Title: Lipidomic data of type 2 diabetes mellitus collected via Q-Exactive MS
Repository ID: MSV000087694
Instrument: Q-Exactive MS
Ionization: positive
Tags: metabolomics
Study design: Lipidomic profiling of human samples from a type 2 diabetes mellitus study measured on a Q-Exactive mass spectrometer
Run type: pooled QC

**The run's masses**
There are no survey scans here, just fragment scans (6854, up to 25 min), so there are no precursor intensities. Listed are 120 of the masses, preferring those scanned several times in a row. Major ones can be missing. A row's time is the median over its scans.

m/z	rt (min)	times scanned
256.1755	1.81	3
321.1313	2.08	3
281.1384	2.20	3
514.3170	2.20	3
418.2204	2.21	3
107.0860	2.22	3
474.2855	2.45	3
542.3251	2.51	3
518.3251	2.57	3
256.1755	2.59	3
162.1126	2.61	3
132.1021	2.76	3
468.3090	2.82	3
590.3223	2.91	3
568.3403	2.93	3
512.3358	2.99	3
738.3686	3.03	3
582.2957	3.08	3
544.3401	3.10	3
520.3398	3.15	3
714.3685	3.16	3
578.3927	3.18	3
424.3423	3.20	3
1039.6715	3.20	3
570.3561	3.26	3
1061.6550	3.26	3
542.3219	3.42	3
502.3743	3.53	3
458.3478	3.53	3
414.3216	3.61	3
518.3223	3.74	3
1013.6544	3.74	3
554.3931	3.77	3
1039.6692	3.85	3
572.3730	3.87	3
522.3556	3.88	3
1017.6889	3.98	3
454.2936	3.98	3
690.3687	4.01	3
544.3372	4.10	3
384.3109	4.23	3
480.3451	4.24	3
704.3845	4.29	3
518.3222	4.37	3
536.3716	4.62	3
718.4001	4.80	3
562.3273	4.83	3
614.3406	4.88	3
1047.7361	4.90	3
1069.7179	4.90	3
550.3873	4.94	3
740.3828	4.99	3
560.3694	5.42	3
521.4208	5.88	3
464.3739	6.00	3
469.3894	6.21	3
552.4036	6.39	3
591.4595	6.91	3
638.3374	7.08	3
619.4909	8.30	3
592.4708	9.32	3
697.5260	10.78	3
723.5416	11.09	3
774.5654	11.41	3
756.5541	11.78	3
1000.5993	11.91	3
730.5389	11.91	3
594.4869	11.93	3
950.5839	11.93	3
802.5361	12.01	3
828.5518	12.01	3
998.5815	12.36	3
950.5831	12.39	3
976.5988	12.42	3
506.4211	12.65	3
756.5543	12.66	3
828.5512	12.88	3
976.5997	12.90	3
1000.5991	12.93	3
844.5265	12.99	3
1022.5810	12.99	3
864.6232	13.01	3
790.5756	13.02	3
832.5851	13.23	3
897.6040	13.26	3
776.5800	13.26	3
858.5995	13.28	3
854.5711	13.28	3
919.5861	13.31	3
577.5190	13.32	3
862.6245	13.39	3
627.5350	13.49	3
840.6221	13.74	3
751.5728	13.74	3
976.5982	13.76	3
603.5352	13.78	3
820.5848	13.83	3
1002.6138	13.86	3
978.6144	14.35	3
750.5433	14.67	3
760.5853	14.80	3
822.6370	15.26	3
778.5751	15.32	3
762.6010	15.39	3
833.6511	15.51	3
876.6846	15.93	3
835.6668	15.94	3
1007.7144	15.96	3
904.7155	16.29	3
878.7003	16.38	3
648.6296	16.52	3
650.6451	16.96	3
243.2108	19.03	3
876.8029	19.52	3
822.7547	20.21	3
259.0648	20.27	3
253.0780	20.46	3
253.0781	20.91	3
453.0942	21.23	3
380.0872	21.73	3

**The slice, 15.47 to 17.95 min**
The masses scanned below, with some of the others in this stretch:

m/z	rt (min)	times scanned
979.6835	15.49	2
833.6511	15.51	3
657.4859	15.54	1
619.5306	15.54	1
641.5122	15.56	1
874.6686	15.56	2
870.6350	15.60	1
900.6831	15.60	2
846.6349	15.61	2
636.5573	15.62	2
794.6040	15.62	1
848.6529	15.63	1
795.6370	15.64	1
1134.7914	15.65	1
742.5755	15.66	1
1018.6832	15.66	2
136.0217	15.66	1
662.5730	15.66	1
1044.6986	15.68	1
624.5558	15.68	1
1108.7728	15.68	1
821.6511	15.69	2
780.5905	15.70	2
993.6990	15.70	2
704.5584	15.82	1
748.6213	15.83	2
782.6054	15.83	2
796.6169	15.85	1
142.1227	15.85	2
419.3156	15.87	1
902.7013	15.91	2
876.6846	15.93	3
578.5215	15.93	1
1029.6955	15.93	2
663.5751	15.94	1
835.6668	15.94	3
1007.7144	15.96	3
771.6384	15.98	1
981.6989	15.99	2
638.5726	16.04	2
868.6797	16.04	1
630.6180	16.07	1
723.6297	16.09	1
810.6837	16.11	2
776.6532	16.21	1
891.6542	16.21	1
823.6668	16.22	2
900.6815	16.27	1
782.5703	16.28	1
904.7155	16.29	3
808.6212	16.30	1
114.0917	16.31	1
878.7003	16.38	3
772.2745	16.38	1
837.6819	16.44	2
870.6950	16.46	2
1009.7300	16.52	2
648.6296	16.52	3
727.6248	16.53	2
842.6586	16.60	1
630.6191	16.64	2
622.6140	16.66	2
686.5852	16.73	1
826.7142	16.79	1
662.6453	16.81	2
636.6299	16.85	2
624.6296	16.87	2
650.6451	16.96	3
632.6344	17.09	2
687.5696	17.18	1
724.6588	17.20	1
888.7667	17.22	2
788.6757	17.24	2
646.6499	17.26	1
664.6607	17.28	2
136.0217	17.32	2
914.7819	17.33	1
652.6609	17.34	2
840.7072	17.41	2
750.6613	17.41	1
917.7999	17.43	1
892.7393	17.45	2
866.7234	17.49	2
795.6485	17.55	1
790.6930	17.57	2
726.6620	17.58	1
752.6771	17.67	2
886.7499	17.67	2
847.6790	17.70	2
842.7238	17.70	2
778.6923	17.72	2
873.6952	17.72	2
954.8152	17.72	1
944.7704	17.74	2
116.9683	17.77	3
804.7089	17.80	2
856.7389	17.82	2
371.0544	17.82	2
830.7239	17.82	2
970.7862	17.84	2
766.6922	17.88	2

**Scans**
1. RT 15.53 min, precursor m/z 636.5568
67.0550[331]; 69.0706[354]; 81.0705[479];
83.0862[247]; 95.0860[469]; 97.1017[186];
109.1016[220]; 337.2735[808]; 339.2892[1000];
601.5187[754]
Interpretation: Lipid: DG 18:1_18:2 (C39H70O5, [M+NH4]+).
Fragment ions:
- 109.1016 = C8H13+
- 97.1017 = C7H13+
- 95.0860 = C7H11+
- 83.0862 = C6H11+
- 81.0705 = C6H9+
- 69.0706 = C5H9+
- 67.0550 = C5H7+

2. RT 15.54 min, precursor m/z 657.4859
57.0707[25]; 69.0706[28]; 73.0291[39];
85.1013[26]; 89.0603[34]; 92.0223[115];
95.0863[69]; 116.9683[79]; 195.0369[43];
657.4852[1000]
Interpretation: Elutes with scan 1, and the two masses fit one molecule, C39H70O5, as [M+NH4]+ there and [M+K]+ here. The ion is then C39H70KO5+.

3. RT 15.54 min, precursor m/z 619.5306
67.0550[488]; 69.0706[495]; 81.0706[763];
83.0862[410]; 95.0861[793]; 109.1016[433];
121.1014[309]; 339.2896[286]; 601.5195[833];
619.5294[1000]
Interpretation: Comes out with scan 1, and the two masses fit one molecule, C39H70O5, as [M+NH4]+ there and [M+H]+ here. So this ion is probably C39H71O5+.
Fragment ions:
- 619.5294 = precursor
- 601.5195 = C39H69O4+ (loss of H2O)
- 339.2896 = C21H39O3+
- 121.1014 = C9H13+
- 109.1016 = C8H13+
- 95.0861 = C7H11+
- 83.0862 = C6H11+
- 81.0706 = C6H9+
- 69.0706 = C5H9+
- 67.0550 = C5H7+

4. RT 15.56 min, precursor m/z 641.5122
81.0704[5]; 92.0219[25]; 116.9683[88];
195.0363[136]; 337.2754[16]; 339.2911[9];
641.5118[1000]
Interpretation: Appears at about the same time as scan 1, and the two masses fit one molecule, C39H70O5, as [M+NH4]+ there and [M+Na]+ here. The ion is then C39H70NaO5+.

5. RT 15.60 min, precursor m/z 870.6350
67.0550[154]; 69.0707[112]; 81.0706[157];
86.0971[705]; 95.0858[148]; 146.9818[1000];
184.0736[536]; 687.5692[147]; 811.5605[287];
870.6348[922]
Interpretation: Probably PC O-42:6, C50H90NO7P, as [M+Na]+. This ion alone may not settle the call. (p = 0.82).
Fragment ions:
- 870.6348 = precursor
- 146.9818 = C2H5NaO4P+
- 95.0858 = C7H11+
- 86.0971 = C5H12N+
- 81.0706 = C6H9+
- 69.0707 = C5H9+
- 67.0550 = C5H7+

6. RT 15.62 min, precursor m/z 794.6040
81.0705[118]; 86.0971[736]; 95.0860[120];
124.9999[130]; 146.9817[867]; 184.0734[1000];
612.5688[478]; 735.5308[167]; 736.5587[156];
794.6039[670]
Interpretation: Ion formula C44H86NNaO7P+; adduct and structure open. (p = 0.95). Likely class: Glycerophospholipids. This ion alone may not settle the call.
Fragment ions:
- 794.6039 = precursor
- 735.5308 = C41H77NaO7P+ (loss of C3H9N)
- 146.9817 = C2H5NaO4P+
- 95.0860 = C7H11+
- 86.0971 = C5H12N+
- 81.0705 = C6H9+

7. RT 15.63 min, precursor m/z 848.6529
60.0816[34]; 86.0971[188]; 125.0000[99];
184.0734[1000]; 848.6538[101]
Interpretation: Elutes with scan 5, and together they fit one molecule, C50H90NO7P, as [M+Na]+ there and [M+H]+ here. ether phosphatidylcholine; PC O-42:6; C50H90NO7P; [M+H]+.
Fragment ions:
- 848.6538 = precursor
- 184.0734 = C5H15NO4P+
- 125.0000 = C2H6O4P+
- 86.0971 = C5H12N+

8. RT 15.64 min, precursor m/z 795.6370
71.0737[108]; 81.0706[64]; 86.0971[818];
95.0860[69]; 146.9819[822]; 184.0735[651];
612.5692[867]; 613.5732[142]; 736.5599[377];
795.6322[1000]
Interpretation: Small ions: 95.0860 C7H11+, 86.0971 C5H12N+, 81.0706 C6H9+.

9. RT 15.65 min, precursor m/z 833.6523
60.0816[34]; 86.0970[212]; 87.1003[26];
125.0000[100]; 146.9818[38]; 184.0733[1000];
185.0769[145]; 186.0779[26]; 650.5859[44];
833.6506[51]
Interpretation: Best ion formula, uncertain: C47H91N2NaO6P+. (p = 0.67).
Fragment ions:
- 833.6506 = precursor
- 86.0970 = C5H12N+

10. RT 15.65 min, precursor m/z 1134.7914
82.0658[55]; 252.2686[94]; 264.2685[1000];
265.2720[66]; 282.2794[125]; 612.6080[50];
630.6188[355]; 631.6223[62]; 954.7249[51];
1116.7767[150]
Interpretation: Ion formula C60H112NO18+; adduct and structure open.

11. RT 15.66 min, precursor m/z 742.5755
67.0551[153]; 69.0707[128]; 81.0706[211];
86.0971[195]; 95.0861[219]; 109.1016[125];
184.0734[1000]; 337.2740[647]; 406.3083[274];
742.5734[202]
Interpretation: Ion formula C42H81NO7P+; adduct and structure open. (p = 0.94). Likely class: Glycerophospholipids.
Fragment ions:
- 742.5734 = precursor
- 406.3083 = C25H42O4+•
- 337.2740 = C21H37O3+
- 184.0734 = C5H15NO4P+
- 109.1016 = C8H13+
- 95.0861 = C7H11+
- 86.0971 = C5H12N+
- 81.0706 = C6H9+
- 69.0707 = C5H9+
- 67.0551 = C5H7+

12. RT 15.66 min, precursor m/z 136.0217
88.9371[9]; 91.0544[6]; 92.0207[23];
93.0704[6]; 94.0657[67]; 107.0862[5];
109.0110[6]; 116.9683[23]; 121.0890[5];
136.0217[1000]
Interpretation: Best ion formula, uncertain: C7H6NS+. The call may need more than this one scan.

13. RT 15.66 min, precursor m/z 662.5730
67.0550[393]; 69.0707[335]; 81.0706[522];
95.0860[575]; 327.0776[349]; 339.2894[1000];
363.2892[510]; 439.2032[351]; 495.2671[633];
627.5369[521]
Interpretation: Lipid: DG 18:1_20:3 (C41H72O5, [M+NH4]+).
Fragment ions:
- 627.5369 = C41H71O4+ (loss of H2O + NH3)
- 95.0860 = C7H11+
- 81.0706 = C6H9+
- 69.0707 = C5H9+
- 67.0550 = C5H7+

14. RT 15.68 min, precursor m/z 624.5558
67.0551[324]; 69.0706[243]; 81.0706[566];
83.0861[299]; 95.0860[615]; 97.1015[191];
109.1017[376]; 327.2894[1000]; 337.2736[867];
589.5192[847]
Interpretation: Level 3: DG 17:0_18:2 | C38H70O5 | [M+NH4]+. Double-bond positions are not determined.
Fragment ions:
- 109.1017 = C8H13+
- 97.1015 = C7H13+
- 95.0860 = C7H11+
- 83.0861 = C6H11+
- 81.0706 = C6H9+
- 69.0706 = C5H9+
- 67.0551 = C5H7+

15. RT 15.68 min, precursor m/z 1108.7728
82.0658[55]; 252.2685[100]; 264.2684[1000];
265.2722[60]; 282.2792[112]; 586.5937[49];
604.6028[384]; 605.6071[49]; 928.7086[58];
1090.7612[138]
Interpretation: Ion formula C58H110NO18+; adduct and structure open.

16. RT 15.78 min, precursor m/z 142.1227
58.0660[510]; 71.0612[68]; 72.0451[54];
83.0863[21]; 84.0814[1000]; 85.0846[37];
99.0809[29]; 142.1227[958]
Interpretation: Likely formula C8H15NO ([M+H]+, ion C8H16NO+). (p = 0.72).
Fragment ions:
- 142.1227 = precursor
- 84.0814 = C5H10N+ (loss of C3H6O)
- 72.0451 = C3H6NO+ (loss of C5H10)
- 58.0660 = C3H8N+ (loss of C5H8O)

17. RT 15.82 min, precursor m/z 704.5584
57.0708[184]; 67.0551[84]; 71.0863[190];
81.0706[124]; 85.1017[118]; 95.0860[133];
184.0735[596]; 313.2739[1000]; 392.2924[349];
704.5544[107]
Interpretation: Ion formula C39H79NO7P+; adduct and structure open. (p = 0.99). Likely class: Glycerophospholipids.
Fragment ions:
- 704.5544 = precursor
- 313.2739 = C19H37O3+
- 184.0735 = C5H15NO4P+
- 95.0860 = C7H11+
- 85.1017 = C6H13+
- 81.0706 = C6H9+
- 71.0863 = C5H11+
- 67.0551 = C5H7+
- 57.0708 = C4H9+

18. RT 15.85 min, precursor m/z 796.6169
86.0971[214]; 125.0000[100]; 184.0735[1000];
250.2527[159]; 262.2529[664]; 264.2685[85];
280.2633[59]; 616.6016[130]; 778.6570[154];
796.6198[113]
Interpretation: Small ions: 86.0971 C5H12N+.

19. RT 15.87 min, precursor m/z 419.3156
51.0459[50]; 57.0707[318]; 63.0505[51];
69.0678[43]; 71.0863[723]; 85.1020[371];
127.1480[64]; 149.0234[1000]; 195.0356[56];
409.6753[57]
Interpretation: Likely formula C26H42O4 ([M+H]+, ion C26H43O4+). (p = 0.97). Likely class: Benzene and substituted derivatives.
Fragment ions:
- 149.0234 = C8H5O3+
- 127.1480 = C9H19+
- 85.1020 = C6H13+
- 71.0863 = C5H11+
- 57.0707 = C4H9+

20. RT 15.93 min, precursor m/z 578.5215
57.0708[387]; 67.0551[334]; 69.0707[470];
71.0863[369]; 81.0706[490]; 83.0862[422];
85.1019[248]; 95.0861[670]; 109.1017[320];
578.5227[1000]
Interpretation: Best ion formula, uncertain: C37H69O4+.

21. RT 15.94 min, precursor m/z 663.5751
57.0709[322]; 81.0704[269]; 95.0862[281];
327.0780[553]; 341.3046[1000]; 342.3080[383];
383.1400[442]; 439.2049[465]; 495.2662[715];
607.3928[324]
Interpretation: Ion formula C41H76NO5+; adduct and structure open. The selected precursor is its M+1 isotope peak.

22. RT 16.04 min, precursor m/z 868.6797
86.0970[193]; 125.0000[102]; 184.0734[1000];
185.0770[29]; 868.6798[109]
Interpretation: Likely formula C50H94NO8P ([M+H]+, ion C50H95NO8P+). (p = 0.94). Likely class: Glycerophospholipids.
Fragment ions:
- 868.6798 = precursor
- 184.0734 = C5H15NO4P+
- 125.0000 = C2H6O4P+
- 86.0970 = C5H12N+

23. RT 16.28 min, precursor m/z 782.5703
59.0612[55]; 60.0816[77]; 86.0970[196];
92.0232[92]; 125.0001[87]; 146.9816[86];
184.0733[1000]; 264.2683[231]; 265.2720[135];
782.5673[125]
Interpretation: Best ion formula, uncertain: C42H82NNaO8P+. (p = 0.90). Likely class: Glycerophospholipids. A better scan would help confirm this.
Fragment ions:
- 782.5673 = precursor
- 146.9816 = C2H5NaO4P+
- 86.0970 = C5H12N+
- 60.0816 = C3H10N+

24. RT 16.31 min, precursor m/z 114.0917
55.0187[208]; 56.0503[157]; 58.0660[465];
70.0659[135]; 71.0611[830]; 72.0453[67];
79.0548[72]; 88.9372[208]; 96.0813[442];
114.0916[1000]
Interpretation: Likely formula C6H11NO ([M+H]+, ion C6H12NO+). (p = 0.78).
Fragment ions:
- 114.0916 = precursor
- 96.0813 = C6H10N+ (loss of H2O)
- 79.0548 = C6H7+ (loss of H2O + NH3)
- 72.0453 = C3H6NO+ (loss of C3H6)
- 70.0659 = C4H8N+ (loss of C2H4O)
- 58.0660 = C3H8N+ (loss of C3H4O)
- 56.0503 = C3H6N+ (loss of C3H6O)
- 55.0187 = C3H3O+ (loss of C3H9N)

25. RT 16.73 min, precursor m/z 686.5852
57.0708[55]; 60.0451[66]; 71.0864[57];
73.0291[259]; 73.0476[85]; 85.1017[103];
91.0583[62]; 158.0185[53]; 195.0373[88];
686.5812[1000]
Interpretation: Small ions: 85.1017 C6H13+, 73.0291 C3H5O2+, 60.0451 C2H6NO+.

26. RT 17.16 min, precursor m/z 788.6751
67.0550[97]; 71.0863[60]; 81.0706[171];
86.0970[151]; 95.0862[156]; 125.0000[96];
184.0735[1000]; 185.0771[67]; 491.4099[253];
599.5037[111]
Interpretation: Formula only (level 4): ion C49H90NO6+; adduct uncertain.
Fragment ions:
- 491.4099 = C31H55O4+
- 95.0862 = C7H11+
- 86.0970 = C5H12N+
- 81.0706 = C6H9+
- 71.0863 = C5H11+
- 67.0550 = C5H7+

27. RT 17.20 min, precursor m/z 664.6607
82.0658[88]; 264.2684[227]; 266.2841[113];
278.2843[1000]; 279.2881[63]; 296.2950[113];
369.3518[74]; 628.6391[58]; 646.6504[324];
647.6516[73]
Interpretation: Likely formula C43H85NO3 ([M+H]+, ion C43H86NO3+). (p = 1.00). Likely class: Sphingolipids.
Fragment ions:
- 646.6504 = C43H84NO2+ (loss of H2O)
- 296.2950 = C19H38NO+
- 278.2843 = C19H36N+
- 82.0658 = C5H8N+

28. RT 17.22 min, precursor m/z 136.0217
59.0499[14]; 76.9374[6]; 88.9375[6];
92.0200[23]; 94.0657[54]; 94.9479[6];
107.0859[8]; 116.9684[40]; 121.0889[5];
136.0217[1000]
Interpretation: No annotation.

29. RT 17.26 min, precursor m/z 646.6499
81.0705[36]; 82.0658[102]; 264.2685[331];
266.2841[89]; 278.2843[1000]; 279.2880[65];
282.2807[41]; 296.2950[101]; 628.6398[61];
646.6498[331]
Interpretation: Comes out with scan 27, and the two masses fit one molecule, C43H85NO3, as [M+H]+ there and [M+H-H2O]+ here. That would make the ion C43H84NO2+.
Fragment ions:
- 646.6498 = precursor
- 628.6398 = C43H82NO+ (loss of H2O)
- 296.2950 = C19H38NO+
- 282.2807 = C18H36NO+
- 278.2843 = C19H36N+
- 82.0658 = C5H8N+

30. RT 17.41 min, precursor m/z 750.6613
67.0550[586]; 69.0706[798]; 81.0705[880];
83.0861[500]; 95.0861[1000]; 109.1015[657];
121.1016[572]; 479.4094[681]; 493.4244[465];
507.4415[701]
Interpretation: Ion formula C46H88NO6+; adduct and structure open. (p = 1.00). Likely class: Glycerolipids.
Fragment ions:
- 507.4415 = C32H59O4+
- 121.1016 = C9H13+
- 109.1015 = C8H13+
- 95.0861 = C7H11+
- 83.0861 = C6H11+
- 81.0705 = C6H9+
- 69.0706 = C5H9+
- 67.0550 = C5H7+

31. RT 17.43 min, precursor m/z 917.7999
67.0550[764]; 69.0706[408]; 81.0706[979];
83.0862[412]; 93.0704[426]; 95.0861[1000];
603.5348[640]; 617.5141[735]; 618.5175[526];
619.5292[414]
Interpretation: Best ion formula, uncertain: C57H106NO7+.

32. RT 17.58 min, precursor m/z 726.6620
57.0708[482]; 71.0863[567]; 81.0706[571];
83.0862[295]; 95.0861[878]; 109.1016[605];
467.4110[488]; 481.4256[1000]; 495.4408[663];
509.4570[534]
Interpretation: Ion formula C44H88NO6+; adduct and structure open. (p = 1.00). Likely class: Glycerolipids.
Fragment ions:
- 509.4570 = C32H61O4+
- 481.4256 = C30H57O4+
- 467.4110 = C29H55O4+
- 109.1016 = C8H13+
- 95.0861 = C7H11+
- 83.0862 = C6H11+
- 81.0706 = C6H9+
- 71.0863 = C5H11+
- 57.0708 = C4H9+

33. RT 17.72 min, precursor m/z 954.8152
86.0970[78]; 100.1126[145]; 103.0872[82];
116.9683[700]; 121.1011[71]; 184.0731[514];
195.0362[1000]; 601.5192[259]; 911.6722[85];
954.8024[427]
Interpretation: Small ions: 103.0872 C4H11N2O+, 100.1126 C6H14N+, 86.0970 C5H12N+.

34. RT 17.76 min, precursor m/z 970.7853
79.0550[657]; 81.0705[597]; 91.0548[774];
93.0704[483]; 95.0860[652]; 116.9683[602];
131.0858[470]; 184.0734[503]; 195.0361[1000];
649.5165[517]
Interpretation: Precursor ion composition C63H104NO6+; no structure assigned.
Fragment ions:
- 131.0858 = C10H11+
- 95.0860 = C7H11+
- 93.0704 = C7H9+
- 91.0548 = C7H7+
- 81.0705 = C6H9+
- 79.0550 = C6H7+

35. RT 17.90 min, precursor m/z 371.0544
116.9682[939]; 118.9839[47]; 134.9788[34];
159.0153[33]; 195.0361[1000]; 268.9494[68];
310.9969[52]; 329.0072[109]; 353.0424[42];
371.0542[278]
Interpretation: Likely metal adduct ion. (p = 0.78)

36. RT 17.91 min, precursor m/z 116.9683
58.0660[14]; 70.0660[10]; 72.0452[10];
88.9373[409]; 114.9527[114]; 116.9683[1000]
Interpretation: Likely inorganic or metal-containing ion. (p = 0.80)

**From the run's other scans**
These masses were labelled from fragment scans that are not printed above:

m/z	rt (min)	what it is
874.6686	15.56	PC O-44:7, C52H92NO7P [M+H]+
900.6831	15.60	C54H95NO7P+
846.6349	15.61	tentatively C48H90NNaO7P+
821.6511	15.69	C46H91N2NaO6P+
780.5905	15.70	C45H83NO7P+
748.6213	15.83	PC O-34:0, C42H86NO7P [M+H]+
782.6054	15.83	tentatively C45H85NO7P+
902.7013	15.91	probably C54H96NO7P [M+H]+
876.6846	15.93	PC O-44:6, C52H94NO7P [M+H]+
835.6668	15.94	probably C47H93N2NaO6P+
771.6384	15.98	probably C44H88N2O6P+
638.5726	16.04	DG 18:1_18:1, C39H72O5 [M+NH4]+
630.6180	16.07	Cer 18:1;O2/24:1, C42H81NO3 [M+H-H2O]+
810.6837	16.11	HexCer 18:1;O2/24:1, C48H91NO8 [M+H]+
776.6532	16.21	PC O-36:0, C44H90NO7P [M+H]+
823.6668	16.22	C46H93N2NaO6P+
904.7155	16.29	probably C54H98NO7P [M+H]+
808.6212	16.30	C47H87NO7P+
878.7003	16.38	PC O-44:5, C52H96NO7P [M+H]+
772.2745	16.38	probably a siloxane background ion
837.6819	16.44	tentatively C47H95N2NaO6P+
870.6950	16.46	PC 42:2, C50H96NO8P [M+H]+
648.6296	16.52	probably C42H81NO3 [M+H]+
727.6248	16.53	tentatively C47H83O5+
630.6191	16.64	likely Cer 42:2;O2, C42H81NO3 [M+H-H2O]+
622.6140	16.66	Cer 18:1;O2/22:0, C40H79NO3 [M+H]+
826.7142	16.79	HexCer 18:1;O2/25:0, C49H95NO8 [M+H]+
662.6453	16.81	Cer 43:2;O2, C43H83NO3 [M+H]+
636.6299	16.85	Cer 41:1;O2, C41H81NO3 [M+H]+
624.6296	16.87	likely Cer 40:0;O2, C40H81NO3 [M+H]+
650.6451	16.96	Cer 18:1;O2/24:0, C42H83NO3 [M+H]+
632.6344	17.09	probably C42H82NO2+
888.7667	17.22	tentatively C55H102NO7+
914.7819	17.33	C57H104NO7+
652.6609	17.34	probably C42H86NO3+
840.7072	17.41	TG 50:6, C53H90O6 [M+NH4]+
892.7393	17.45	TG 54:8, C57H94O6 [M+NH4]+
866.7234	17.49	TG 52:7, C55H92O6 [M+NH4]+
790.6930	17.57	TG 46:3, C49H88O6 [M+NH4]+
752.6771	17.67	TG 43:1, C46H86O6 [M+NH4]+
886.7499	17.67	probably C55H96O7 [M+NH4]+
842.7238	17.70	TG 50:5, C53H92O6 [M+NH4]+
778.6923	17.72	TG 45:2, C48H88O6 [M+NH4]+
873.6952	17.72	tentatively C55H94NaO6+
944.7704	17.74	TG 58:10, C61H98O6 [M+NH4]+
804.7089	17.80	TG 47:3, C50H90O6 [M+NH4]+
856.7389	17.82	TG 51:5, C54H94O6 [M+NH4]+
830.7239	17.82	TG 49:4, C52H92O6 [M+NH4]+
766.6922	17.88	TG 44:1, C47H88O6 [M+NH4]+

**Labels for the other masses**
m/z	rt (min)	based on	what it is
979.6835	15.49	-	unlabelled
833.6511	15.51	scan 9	tentatively C47H91N2NaO6P+
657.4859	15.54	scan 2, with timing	probably [M+K]+ of the molecule that gives 636.5573 (DG 18:1_18:2)
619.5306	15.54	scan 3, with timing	probably [M+H]+ of the molecule that gives 636.5573 (DG 18:1_18:2)
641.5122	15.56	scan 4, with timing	probably [M+Na]+ of the molecule that gives 636.5573 (DG 18:1_18:2)
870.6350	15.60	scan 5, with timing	probably [M+Na]+ of the molecule that gives 848.6529 (PC O-42:6)
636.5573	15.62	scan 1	DG 18:1_18:2, C39H70O5 [M+NH4]+
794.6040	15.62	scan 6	probably C44H86NNaO7P+
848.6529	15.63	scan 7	PC O-42:6, C50H90NO7P [M+H]+
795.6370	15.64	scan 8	unlabelled
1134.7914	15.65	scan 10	probably C60H112NO18+
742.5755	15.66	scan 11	C42H81NO7P+
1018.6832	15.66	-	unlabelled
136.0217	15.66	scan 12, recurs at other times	tentatively C7H6NS+ (perhaps background, or a peak's tail)
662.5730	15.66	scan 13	DG 18:1_20:3, C41H72O5 [M+NH4]+
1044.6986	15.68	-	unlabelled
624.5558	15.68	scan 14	DG 17:0_18:2, C38H70O5 [M+NH4]+
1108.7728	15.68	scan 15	probably C58H110NO18+
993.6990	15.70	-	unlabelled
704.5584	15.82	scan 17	C39H79NO7P+
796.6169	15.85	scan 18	unlabelled
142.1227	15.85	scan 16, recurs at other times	probably C8H15NO [M+H]+ (perhaps background, or a peak's tail)
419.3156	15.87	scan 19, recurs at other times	probably C26H42O4 [M+H]+ (perhaps background, or a peak's tail)
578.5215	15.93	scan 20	perhaps an isotope peak of C37H69O4+
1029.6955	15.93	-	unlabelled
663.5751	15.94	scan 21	perhaps an isotope peak of C41H76NO5+
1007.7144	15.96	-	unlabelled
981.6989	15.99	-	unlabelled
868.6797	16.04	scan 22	probably C50H94NO8P [M+H]+
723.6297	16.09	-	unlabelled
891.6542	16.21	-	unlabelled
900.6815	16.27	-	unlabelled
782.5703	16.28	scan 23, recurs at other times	tentatively C42H82NNaO8P+ (perhaps background, or a peak's tail)
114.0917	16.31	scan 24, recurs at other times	probably C6H11NO [M+H]+ (perhaps background, or a peak's tail)
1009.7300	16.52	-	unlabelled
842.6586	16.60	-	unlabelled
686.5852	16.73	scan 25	unlabelled
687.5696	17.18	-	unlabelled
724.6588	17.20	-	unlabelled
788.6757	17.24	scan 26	C49H90NO6+
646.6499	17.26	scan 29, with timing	probably [M+H-H2O]+ of the molecule that gives 664.6607 (C43H85NO3)
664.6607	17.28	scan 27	probably C43H85NO3 [M+H]+
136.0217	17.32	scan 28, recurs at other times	unlabelled (perhaps background, or a peak's tail)
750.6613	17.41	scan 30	C46H88NO6+
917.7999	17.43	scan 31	perhaps an isotope peak of C57H106NO7+
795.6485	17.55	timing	probably [M+Na]+ of the molecule that gives 790.6930 (TG 46:3)
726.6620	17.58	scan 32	C44H88NO6+
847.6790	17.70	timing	probably [M+Na]+ of the molecule that gives 842.7238 (TG 50:5)
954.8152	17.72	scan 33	unlabelled
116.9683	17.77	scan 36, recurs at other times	probably an inorganic or metal-containing ion (perhaps background, or a peak's tail)
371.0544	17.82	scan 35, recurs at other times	probably a metal adduct ion (perhaps background, or a peak's tail)
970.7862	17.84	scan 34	C63H104NO6+

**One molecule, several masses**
- At 15.62 min, 4 masses probably come from one molecule, DG 18:1_18:2 (C39H70O5): 636.5573 [M+NH4]+, 619.5306 [M+H]+, 641.5122 [M+Na]+ and 657.4859 [M+K]+.
- At 15.63 min, 2 masses probably come from one molecule, PC O-42:6 (C50H90NO7P): 848.6529 [M+H]+ and 870.6350 [M+Na]+.
- At 17.28 min, 2 masses probably come from one molecule, C43H85NO3: 664.6607 [M+H]+ and 646.6499 [M+H-H2O]+.
- At 17.57 min, 2 masses probably come from one molecule, TG 46:3 (C49H88O6): 790.6930 [M+NH4]+ and 795.6485 [M+Na]+.
- At 17.70 min, 2 masses probably come from one molecule, TG 50:5 (C53H92O6): 842.7238 [M+NH4]+ and 847.6790 [M+Na]+.